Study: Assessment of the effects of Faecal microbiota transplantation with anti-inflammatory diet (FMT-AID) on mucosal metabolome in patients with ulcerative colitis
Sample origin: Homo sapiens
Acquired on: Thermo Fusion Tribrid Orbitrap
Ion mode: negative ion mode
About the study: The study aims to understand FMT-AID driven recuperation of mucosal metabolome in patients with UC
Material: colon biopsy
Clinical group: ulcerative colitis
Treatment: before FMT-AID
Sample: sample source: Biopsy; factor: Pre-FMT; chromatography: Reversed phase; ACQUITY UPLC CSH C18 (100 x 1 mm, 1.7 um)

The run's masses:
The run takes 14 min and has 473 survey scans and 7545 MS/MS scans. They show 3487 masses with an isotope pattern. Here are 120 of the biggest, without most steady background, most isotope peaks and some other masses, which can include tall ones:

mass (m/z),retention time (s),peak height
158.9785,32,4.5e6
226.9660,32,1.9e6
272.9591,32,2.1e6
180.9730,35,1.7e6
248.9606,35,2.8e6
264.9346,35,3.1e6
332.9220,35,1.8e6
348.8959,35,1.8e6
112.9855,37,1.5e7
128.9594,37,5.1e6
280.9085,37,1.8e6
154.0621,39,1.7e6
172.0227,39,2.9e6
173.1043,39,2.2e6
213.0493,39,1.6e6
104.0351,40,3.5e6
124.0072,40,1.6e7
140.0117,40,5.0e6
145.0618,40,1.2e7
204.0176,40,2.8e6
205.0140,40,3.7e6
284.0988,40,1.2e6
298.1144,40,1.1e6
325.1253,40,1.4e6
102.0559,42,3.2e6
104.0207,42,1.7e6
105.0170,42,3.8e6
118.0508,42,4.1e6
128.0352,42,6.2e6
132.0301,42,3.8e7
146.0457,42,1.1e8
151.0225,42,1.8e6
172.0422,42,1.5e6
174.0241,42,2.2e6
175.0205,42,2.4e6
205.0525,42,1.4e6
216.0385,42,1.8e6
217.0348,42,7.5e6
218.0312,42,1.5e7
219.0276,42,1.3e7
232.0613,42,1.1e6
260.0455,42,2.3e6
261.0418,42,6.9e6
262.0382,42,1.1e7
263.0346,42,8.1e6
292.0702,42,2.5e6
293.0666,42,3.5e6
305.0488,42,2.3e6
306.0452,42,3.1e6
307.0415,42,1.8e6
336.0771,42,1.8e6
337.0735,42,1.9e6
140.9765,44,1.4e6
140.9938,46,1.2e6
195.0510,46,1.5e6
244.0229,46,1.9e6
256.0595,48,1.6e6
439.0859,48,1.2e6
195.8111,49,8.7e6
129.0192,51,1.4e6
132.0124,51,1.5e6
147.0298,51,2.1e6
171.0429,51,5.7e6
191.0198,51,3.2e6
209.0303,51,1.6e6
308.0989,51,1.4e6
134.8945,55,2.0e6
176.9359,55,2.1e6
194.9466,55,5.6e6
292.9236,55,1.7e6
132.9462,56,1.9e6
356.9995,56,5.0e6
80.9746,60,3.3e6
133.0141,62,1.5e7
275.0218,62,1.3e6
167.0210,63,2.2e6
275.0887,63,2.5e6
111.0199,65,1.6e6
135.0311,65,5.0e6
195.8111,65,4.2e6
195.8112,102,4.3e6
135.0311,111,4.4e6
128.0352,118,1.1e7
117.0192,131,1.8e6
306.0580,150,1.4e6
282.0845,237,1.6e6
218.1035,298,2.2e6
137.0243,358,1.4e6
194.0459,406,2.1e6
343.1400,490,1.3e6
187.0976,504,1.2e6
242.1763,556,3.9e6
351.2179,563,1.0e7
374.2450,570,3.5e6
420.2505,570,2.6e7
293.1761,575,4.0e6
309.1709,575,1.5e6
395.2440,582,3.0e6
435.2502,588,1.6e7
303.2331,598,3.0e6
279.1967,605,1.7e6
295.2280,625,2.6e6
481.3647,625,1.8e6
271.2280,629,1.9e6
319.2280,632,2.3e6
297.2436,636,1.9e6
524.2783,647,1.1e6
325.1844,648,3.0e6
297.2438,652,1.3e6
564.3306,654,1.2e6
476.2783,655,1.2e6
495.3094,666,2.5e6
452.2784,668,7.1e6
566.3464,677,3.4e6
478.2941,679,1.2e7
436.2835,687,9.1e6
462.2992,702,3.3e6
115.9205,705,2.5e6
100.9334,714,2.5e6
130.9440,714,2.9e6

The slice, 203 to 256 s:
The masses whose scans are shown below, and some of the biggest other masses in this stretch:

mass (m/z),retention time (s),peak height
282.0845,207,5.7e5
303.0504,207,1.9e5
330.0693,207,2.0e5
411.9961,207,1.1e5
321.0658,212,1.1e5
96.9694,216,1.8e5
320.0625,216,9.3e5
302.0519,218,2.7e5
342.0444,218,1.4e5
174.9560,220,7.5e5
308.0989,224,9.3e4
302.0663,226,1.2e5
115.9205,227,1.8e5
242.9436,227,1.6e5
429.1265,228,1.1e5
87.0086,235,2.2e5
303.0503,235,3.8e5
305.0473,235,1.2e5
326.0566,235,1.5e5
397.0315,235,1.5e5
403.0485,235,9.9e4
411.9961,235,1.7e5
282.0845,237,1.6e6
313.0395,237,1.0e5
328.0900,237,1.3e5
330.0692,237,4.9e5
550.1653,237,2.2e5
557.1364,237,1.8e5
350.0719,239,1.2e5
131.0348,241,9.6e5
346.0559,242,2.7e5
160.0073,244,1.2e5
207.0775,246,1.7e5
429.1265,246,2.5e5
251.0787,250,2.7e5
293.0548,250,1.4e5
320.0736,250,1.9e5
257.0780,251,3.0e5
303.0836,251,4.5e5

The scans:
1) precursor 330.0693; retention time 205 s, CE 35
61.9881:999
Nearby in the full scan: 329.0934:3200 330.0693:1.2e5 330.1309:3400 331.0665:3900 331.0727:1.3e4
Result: Formula only (level 4): ion C10H12N5O8-; adduct uncertain.

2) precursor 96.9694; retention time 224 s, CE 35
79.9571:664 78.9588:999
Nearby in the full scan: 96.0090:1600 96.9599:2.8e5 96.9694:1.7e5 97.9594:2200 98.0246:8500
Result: Reads as inorganic or metal-containing ion. The spectrum may be mixed.

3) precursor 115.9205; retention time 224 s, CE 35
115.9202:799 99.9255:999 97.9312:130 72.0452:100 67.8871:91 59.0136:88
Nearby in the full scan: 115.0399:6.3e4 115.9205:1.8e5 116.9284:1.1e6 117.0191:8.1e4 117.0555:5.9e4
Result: No annotation.

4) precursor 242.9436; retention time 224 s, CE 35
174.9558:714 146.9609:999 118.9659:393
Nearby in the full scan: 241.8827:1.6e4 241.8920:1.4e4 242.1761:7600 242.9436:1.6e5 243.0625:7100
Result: Reads as inorganic or metal-containing ion. This scan alone may not settle the call.

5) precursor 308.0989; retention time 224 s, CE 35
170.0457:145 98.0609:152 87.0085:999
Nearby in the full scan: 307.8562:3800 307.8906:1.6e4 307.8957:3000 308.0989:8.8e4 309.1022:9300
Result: Tentatively N-acetylneuraminate, CC(=O)NC1C(O)CC(O)(C(=O)O)OC1C(O)C(O)CO (C11H19NO9, [M-H]-). Likely class: Organooxygen compounds.
Fragment ions:
87.0085 C3H3O3-
98.0609 C5H8NO-
170.0457 C7H8NO4-
Structure candidates for C11H19NO9 [M-H]-, most likely first:
N-acetylneuraminate, CC(=O)NC1C(O)CC(O)(C(=O)O)OC1C(O)C(O)CO (53%)
Aceneuramic acid, CC(=O)NC(C(O)CC(=O)C(=O)O)C(O)C(O)C(O)CO (8%)
not listed (39%)

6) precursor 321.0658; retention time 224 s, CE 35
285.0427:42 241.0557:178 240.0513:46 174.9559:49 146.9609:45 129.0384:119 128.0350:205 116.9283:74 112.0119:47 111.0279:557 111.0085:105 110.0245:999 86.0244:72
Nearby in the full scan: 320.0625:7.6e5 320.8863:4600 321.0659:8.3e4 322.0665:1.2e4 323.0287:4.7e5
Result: Ion C11H14NO10-, likely [M-H]- of C11H15NO10; structure open. Likely class: Carboxylic acids and derivatives. What was isolated is the M+1 isotope of that ion.

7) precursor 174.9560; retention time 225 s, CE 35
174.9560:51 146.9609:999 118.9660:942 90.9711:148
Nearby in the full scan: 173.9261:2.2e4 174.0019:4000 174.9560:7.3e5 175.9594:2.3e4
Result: Likely calcium adduct ion: CaC3H3O6-.

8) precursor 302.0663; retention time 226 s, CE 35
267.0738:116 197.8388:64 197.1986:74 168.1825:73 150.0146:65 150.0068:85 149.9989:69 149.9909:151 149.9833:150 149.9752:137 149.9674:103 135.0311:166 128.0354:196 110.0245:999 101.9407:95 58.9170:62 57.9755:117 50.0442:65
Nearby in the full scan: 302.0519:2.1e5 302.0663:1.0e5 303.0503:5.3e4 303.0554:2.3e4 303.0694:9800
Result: Ion C10H13ClN5O4-, likely [M+Cl]- of C10H13N5O4; structure open. This ion alone may not settle the call. The spectrum may be mixed.
Fragment ions:
110.0245 C5H4NO2-
128.0354 C5H6NO3-
135.0311 C5H3N4O-
150.0068 C3H5ClN3O2-

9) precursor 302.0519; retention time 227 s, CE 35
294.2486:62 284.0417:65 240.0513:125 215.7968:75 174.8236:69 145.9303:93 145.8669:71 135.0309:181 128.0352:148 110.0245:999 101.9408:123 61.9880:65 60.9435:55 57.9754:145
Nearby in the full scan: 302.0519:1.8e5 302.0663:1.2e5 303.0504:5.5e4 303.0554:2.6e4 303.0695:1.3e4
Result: Best ion formula, uncertain: C11H12NO9-.
Fragment ions:
110.0245 C5H4NO2-
128.0352 C5H6NO3-
240.0513 C10H10NO6-

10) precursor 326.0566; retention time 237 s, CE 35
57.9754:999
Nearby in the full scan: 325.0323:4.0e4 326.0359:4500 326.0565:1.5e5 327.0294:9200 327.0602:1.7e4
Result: Reads as inorganic or metal-containing ion. This scan alone may not settle the call.

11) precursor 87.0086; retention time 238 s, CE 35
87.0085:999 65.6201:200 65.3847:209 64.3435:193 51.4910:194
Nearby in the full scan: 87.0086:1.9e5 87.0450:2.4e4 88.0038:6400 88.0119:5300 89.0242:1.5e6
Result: The ion is C3H3O3-. May be an in-source fragment.

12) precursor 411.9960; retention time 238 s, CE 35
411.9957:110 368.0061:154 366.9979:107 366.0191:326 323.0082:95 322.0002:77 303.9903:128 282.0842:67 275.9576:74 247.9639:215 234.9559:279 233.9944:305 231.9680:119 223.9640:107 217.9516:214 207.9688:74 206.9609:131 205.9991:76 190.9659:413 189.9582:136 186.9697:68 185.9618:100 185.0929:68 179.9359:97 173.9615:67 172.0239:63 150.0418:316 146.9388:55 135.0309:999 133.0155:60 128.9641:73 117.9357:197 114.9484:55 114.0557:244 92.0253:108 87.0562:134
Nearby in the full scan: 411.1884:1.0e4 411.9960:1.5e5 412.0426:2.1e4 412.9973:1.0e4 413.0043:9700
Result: Precursor loses CO2 to 368.0061.

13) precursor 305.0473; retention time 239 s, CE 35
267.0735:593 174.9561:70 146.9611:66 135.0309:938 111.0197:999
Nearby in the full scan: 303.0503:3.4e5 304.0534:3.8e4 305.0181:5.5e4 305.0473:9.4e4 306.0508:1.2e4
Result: Likely Inosine, O=c1nc[nH]c2c1ncn2C1OC(CO)C(O)C1O (C10H12N4O5, [M+Cl]-). Likely class: Purine nucleosides. What was isolated is the M+2 isotope of that ion.

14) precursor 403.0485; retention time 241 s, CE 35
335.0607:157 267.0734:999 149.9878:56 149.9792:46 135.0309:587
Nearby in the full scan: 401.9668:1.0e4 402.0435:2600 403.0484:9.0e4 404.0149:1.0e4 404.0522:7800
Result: Ranked ion formulas (unconfirmed): C13H16N4O7PS-, score 0.31.

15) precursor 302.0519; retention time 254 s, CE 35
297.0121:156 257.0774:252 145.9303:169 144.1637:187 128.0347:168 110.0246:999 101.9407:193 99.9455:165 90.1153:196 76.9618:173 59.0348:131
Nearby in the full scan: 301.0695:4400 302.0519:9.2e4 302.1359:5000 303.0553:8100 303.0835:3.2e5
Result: Best ion formula, uncertain: C11H12NO9-. This scan alone may not settle the call. Much of the strong signal is not assigned to this ion.

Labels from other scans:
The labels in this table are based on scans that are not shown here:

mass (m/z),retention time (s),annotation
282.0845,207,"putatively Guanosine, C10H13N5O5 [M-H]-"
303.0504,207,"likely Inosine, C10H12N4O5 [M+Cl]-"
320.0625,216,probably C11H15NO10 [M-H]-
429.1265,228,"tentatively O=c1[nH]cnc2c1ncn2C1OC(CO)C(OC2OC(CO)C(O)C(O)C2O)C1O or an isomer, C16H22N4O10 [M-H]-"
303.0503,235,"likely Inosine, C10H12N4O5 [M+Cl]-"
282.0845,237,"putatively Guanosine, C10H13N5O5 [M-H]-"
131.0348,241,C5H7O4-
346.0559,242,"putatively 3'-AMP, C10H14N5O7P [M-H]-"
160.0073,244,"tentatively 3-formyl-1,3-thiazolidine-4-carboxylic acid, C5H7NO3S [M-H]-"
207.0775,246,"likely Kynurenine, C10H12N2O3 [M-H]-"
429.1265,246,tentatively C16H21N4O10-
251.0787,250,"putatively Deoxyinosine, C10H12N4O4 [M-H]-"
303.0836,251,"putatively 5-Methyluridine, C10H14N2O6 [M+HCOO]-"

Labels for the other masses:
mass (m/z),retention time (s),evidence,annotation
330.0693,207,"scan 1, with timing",probably [M+NO3]- of the molecule that gives 303.0504 (likely Inosine)
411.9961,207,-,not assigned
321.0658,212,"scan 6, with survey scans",probably an isotope peak of 320.0625
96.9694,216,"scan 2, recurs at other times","probably an inorganic or metal-containing ion (perhaps background, or a peak's tail)"
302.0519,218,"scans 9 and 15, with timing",probably [M-H-H2O]- of the molecule that gives 320.0625 (C11H15NO10)
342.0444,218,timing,probably [M+Na-2H]- of the molecule that gives 320.0625 (C11H15NO10)
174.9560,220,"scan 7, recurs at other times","probably a calcium adduct ion (perhaps background, or a peak's tail)"
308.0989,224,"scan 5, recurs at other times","tentatively N-acetylneuraminate, C11H19NO9 [M-H]- (perhaps background, or a peak's tail)"
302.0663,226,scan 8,probably C10H13N5O4 [M+Cl]- (the spectrum may be mixed)
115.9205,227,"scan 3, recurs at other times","not assigned (perhaps background, or a peak's tail)"
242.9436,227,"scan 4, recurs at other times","probably an inorganic or metal-containing ion (perhaps background, or a peak's tail)"
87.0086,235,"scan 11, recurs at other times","probably C3H3O3- (perhaps background, or a peak's tail)"
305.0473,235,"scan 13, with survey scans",probably an isotope peak of 303.0503
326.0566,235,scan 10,probably an inorganic or metal-containing ion
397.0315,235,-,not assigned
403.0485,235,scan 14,not assigned
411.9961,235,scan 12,not assigned
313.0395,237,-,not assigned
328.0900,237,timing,probably [M+HCOO]- of the molecule that gives 282.0845 (putatively Guanosine)
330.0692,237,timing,probably [M+NO3]- of the molecule that gives 303.0503 (likely Inosine)
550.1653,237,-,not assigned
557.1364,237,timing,probably [2M+Na-2H]- of the molecule that gives 303.0503 (likely Inosine)
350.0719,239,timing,probably [M-H+HCOONa]- of the molecule that gives 282.0845 (putatively Guanosine)
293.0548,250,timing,probably [M+Cl]- of the molecule that gives 303.0836 (putatively 5-Methyluridine)
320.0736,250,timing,probably [M+NO3]- of the molecule that gives 303.0836 (putatively 5-Methyluridine)
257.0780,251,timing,probably [M-H]- of the molecule that gives 303.0836 (putatively 5-Methyluridine)

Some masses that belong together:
- At 207 s, 2 masses probably come from one molecule, likely Inosine (C10H12N4O5): 303.0504 [M+Cl]- and 330.0693 [M+NO3]-.
- At 216 s, 3 masses probably come from one molecule, C11H15NO10: 320.0625 [M-H]-, 342.0444 [M+Na-2H]- and 302.0519 [M-H-H2O]-.
- At 235 s, 3 masses probably come from one molecule, likely Inosine (C10H12N4O5): 303.0503 [M+Cl]-, 330.0692 [M+NO3]- and 557.1364 [2M+Na-2H]-.
- At 237 s, 3 masses probably come from one molecule, putatively Guanosine (C10H13N5O5): 282.0845 [M-H]-, 328.0900 [M+HCOO]- and 350.0719 [M-H+HCOONa]-.
- At 251 s, 4 masses probably come from one molecule, putatively 5-Methyluridine (C10H14N2O6): 303.0836 [M+HCOO]-, 257.0780 [M-H]-, 293.0548 [M+Cl]- and 320.0736 [M+NO3]-.